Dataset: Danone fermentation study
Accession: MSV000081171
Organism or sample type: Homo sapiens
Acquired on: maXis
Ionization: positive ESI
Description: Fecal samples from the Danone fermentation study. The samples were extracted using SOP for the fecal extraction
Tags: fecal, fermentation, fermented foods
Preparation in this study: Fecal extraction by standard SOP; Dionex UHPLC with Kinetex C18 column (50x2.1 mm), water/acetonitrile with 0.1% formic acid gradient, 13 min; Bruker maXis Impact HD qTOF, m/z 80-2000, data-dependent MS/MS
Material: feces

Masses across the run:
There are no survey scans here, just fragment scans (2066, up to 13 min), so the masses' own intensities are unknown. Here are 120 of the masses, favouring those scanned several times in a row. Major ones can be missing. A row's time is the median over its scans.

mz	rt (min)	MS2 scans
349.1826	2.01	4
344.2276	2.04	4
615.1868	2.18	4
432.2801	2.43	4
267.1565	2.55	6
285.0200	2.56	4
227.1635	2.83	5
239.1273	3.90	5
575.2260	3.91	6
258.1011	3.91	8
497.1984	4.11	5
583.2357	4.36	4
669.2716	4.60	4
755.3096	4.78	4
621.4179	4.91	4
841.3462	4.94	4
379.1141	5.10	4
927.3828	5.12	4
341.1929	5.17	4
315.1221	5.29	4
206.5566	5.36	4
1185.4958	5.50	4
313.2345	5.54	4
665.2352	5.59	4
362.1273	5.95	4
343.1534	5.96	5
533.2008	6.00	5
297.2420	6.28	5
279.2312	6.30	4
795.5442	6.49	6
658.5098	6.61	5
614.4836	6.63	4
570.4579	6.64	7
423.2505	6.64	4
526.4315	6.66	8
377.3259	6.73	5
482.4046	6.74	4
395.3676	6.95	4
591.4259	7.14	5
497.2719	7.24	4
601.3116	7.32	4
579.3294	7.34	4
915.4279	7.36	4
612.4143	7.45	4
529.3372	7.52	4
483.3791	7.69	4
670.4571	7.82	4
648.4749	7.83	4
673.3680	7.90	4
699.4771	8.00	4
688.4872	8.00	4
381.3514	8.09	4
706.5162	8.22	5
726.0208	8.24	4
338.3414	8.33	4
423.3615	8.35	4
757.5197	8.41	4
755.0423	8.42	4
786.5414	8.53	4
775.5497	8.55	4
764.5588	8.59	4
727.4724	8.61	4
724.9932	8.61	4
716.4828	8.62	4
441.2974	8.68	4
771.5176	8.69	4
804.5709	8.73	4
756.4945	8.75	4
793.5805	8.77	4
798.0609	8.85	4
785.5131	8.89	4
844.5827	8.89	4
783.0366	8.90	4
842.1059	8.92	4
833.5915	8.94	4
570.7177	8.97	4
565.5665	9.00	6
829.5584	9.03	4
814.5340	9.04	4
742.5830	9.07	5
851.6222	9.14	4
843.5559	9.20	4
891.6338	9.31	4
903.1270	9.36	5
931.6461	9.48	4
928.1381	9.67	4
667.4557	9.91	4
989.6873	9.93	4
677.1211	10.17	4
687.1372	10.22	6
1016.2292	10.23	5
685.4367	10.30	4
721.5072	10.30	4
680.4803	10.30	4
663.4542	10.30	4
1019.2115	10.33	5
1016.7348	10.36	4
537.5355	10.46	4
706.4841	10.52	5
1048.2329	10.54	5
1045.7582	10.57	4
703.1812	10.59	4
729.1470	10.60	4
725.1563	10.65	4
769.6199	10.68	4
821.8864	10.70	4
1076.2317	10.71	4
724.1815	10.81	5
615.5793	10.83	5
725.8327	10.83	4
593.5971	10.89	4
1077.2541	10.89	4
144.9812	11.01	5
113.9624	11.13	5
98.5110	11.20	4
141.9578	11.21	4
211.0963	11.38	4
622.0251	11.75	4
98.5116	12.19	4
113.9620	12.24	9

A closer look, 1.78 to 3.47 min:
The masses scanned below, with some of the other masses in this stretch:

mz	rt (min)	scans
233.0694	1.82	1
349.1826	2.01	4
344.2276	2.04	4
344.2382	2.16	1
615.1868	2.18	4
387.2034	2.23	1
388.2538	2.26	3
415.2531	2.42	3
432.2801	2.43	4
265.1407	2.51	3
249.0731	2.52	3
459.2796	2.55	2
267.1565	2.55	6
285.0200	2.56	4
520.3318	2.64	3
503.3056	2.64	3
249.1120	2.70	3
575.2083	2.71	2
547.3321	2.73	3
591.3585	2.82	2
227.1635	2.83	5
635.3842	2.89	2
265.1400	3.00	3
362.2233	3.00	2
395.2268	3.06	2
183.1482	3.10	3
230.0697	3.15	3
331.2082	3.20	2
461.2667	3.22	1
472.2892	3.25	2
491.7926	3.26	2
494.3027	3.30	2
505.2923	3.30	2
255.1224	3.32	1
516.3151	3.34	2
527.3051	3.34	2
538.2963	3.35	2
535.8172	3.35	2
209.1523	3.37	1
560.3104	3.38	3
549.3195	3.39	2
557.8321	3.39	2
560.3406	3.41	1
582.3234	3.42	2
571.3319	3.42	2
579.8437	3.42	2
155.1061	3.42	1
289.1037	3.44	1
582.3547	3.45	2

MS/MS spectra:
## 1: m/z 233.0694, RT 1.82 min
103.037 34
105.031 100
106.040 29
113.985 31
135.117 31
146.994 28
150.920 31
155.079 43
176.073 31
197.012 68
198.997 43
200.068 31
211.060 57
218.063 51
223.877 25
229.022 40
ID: Unassigned.

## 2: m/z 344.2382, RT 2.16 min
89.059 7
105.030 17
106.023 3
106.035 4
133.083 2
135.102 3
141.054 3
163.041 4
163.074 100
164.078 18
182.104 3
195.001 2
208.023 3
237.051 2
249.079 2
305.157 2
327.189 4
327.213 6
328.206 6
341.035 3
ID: Low-mass fragments fit 89.059 C4H9O2+. Candidate ion formulas, none certain: C17H34N3O2S+ 0.16.

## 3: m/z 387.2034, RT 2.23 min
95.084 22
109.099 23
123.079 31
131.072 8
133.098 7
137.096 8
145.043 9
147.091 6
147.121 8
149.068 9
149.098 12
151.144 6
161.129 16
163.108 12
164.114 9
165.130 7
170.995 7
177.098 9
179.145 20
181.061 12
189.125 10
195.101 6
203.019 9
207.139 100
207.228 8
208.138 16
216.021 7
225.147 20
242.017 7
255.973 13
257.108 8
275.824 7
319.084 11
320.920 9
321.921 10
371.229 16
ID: Ion formula C19H31O8+; adduct and structure open. This scan alone may not settle the call.

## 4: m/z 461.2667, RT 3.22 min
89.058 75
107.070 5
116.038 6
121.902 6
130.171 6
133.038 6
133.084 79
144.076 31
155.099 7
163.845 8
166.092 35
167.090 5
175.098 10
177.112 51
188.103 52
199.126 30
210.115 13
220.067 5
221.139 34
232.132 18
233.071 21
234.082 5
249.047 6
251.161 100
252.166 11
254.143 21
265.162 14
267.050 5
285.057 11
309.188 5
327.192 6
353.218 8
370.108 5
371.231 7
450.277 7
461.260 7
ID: Ion formula probably C25H37N2O6+. This scan alone may not settle the call.

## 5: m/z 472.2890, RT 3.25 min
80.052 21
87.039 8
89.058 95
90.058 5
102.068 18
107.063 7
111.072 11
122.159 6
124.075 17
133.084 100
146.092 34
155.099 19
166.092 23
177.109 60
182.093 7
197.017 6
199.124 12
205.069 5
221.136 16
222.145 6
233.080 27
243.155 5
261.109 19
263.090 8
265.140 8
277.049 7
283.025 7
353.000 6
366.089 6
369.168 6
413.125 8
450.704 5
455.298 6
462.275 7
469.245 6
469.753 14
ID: Ion formula C24H42NO8+; adduct and structure open. This scan alone may not settle the call. Much of the strong signal is not assigned to this ion.

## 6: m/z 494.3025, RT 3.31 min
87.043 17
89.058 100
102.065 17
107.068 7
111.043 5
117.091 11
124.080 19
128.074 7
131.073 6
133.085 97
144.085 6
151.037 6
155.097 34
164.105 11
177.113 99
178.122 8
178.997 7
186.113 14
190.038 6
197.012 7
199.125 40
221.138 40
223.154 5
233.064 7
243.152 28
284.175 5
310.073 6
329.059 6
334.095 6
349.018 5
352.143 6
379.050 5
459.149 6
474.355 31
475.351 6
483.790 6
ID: Low-mass fragments fit 102.065 C3H8N3O+.

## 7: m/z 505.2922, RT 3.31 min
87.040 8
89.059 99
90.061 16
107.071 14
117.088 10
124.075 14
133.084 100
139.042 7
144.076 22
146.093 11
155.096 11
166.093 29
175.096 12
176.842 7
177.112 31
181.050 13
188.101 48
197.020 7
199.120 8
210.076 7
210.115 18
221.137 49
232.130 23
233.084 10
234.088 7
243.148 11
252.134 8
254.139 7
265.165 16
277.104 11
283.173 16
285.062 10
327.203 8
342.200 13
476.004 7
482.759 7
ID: Low-mass fragments fit 144.076 C5H10N3O2+, 107.071 C4H11O3+, 89.059 C4H9O2+. Often a marker: 89.059 (polyethylene glycol unit); isomers are possible.

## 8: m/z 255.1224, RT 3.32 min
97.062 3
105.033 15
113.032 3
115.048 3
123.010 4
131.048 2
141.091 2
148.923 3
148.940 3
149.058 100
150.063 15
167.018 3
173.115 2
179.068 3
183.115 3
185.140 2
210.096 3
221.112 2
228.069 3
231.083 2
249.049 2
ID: Ion formula probably C13H19O5+. This scan alone may not settle the call.

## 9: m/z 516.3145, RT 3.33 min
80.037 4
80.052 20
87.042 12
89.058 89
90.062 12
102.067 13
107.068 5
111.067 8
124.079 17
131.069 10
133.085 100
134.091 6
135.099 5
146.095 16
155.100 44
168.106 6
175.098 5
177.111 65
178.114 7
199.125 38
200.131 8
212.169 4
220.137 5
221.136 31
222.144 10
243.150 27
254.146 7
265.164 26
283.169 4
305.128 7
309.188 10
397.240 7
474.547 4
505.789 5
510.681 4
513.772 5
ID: Ion formula probably C26H46NO9+. This scan alone may not settle the call.

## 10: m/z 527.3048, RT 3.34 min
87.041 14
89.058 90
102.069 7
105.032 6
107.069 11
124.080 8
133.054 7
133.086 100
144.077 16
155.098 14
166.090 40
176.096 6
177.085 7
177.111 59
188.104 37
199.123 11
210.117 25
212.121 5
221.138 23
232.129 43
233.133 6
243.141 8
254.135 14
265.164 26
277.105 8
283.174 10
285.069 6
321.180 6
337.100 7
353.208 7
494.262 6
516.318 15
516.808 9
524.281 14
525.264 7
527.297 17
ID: Ion formula probably C24H47O12+. This scan alone may not settle the call.

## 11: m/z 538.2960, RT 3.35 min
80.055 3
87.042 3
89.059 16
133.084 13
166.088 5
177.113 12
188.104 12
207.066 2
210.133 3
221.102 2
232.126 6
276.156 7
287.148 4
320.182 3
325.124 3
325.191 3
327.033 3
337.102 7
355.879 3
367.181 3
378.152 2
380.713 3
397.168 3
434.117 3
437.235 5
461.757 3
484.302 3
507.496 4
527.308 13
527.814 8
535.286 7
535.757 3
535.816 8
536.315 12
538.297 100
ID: Ion formula probably C26H45NNaO9+. Another ion of the same compound would help confirm this.

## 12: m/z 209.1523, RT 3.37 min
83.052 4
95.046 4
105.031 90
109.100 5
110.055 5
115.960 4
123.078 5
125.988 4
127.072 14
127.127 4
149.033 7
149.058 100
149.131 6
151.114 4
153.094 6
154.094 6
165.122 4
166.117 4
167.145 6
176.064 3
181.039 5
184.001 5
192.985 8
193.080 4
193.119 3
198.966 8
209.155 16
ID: Ion formula C13H21O2+; adduct and structure open. This scan alone may not settle the call. Much of the strong signal is not assigned to this ion.

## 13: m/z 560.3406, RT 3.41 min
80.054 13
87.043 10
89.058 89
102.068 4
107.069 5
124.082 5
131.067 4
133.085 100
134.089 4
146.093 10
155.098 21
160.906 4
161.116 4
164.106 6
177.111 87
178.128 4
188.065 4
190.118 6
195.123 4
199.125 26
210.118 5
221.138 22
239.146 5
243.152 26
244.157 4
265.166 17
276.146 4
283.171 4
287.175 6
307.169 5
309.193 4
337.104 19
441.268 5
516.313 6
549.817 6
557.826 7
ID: Ion formula probably C28H50NO10+. This scan alone may not settle the call. Confidence 0.80.
Assigned peaks: 87.043 = C4H7O2+; 133.085 = C6H13O3+; 164.106 = C10H14NO+; 177.111 = C8H17O4+; 195.123 = C8H19O5+; 221.138 = C10H21O5+; 265.166 = C15H23NO3+•; 307.169 = C21H23O2+; 441.268 = C20H41O10+ (C8H9N lost); 516.313 = C26H46NO9+ (C2H4O lost)

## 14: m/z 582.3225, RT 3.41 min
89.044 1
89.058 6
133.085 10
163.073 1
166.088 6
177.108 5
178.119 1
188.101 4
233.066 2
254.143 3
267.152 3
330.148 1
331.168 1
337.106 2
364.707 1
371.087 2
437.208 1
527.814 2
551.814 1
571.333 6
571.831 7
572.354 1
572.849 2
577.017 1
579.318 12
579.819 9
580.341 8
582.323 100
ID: Ion formula probably C28H49NNaO10+. Another ion of the same compound would help confirm this.

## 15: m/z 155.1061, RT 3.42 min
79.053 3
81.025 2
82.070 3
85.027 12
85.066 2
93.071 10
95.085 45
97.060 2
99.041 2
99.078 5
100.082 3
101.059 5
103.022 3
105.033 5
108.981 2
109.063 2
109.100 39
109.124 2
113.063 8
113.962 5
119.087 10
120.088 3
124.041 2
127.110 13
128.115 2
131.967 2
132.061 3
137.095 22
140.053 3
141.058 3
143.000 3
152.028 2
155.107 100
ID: Ion formula C9H15O2+; adduct and structure open. This scan alone may not settle the call.

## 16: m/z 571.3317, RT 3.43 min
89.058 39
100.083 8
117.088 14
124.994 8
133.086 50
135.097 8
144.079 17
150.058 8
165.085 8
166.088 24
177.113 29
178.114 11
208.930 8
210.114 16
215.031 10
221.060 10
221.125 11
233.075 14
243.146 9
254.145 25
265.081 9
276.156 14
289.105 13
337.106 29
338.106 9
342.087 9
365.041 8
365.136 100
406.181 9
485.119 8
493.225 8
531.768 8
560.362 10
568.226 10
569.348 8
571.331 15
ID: Low-mass fragments fit 133.086 C6H13O3+. Often a marker: 133.086 (polyethylene glycol unit); isomers are possible.

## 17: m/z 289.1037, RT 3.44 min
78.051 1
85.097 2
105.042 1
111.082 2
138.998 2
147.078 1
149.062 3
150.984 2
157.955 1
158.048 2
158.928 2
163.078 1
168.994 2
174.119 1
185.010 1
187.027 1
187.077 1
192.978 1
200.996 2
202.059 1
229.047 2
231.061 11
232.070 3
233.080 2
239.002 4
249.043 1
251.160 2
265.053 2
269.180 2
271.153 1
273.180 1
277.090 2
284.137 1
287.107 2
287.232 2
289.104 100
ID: Ion formula probably C14H18NaO5+. This scan alone may not settle the call.

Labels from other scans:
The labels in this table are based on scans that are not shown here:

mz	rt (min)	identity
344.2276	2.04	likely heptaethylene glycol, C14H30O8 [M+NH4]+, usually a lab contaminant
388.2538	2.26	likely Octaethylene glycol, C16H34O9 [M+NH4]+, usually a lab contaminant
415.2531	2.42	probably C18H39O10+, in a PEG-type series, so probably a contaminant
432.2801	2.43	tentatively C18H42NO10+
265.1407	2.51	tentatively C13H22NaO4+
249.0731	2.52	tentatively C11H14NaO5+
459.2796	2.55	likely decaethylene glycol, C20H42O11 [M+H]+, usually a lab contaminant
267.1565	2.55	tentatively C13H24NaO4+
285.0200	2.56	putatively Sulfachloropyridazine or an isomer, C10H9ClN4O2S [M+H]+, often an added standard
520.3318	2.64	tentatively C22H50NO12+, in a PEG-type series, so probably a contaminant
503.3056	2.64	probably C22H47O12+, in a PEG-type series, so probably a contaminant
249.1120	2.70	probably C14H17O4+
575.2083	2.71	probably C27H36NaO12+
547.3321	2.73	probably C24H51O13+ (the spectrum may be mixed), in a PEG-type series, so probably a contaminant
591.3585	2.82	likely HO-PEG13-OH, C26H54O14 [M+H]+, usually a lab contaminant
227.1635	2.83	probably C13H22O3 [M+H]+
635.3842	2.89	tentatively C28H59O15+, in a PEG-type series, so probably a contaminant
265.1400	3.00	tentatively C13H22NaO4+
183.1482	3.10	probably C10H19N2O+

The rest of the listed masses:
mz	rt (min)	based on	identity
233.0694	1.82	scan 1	unlabelled
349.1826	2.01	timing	probably [M+Na]+ of the molecule that gives 344.2276 (likely heptaethylene glycol), usually a lab contaminant
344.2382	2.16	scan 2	unlabelled
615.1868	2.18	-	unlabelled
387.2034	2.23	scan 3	probably C19H31O8+
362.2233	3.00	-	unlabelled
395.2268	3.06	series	likely a PEG-type polymer or detergent, one of a series with steps of C2H4O
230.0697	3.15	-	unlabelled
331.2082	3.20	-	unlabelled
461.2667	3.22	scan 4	tentatively C25H37N2O6+
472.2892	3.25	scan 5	probably C24H42NO8+ (the spectrum may be mixed), in a PEG-type series, so probably a contaminant
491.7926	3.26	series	likely a PEG-type polymer or detergent, one of a series with steps of C2H4O
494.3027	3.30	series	likely a PEG-type polymer or detergent, one of a series with steps of C2H4O
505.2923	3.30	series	likely a PEG-type polymer or detergent, one of a series with steps of C2H4O
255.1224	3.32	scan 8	tentatively C13H19O5+
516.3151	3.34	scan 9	tentatively C26H46NO9+, in a PEG-type series, so probably a contaminant
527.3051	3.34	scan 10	tentatively C24H47O12+, in a PEG-type series, so probably a contaminant
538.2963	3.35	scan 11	tentatively C26H45NNaO9+, in a PEG-type series, so probably a contaminant
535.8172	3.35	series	likely a PEG-type polymer or detergent, one of a series with steps of C2H4O
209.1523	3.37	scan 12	probably C13H21O2+ (the spectrum may be mixed)
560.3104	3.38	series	likely a PEG-type polymer or detergent, one of a series with steps of C2H4O
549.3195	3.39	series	likely a PEG-type polymer or detergent, one of a series with steps of C2H4O
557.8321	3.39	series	likely a PEG-type polymer or detergent, one of a series with steps of C2H4O
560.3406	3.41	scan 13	tentatively C28H50NO10+, in a PEG-type series, so probably a contaminant
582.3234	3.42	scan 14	tentatively C28H49NNaO10+, in a PEG-type series, so probably a contaminant
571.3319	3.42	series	likely a PEG-type polymer or detergent, one of a series with steps of C2H4O
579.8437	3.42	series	likely a PEG-type polymer or detergent, one of a series with steps of C2H4O
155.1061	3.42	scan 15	probably C9H15O2+
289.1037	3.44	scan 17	tentatively C14H18NaO5+
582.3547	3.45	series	likely a PEG-type polymer or detergent, one of a series with steps of C2H4O

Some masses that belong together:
- At 2.04 min, 2 masses probably come from one molecule, likely heptaethylene glycol (C14H30O8), usually a lab contaminant: 344.2276 [M+NH4]+ and 349.1826 [M+Na]+.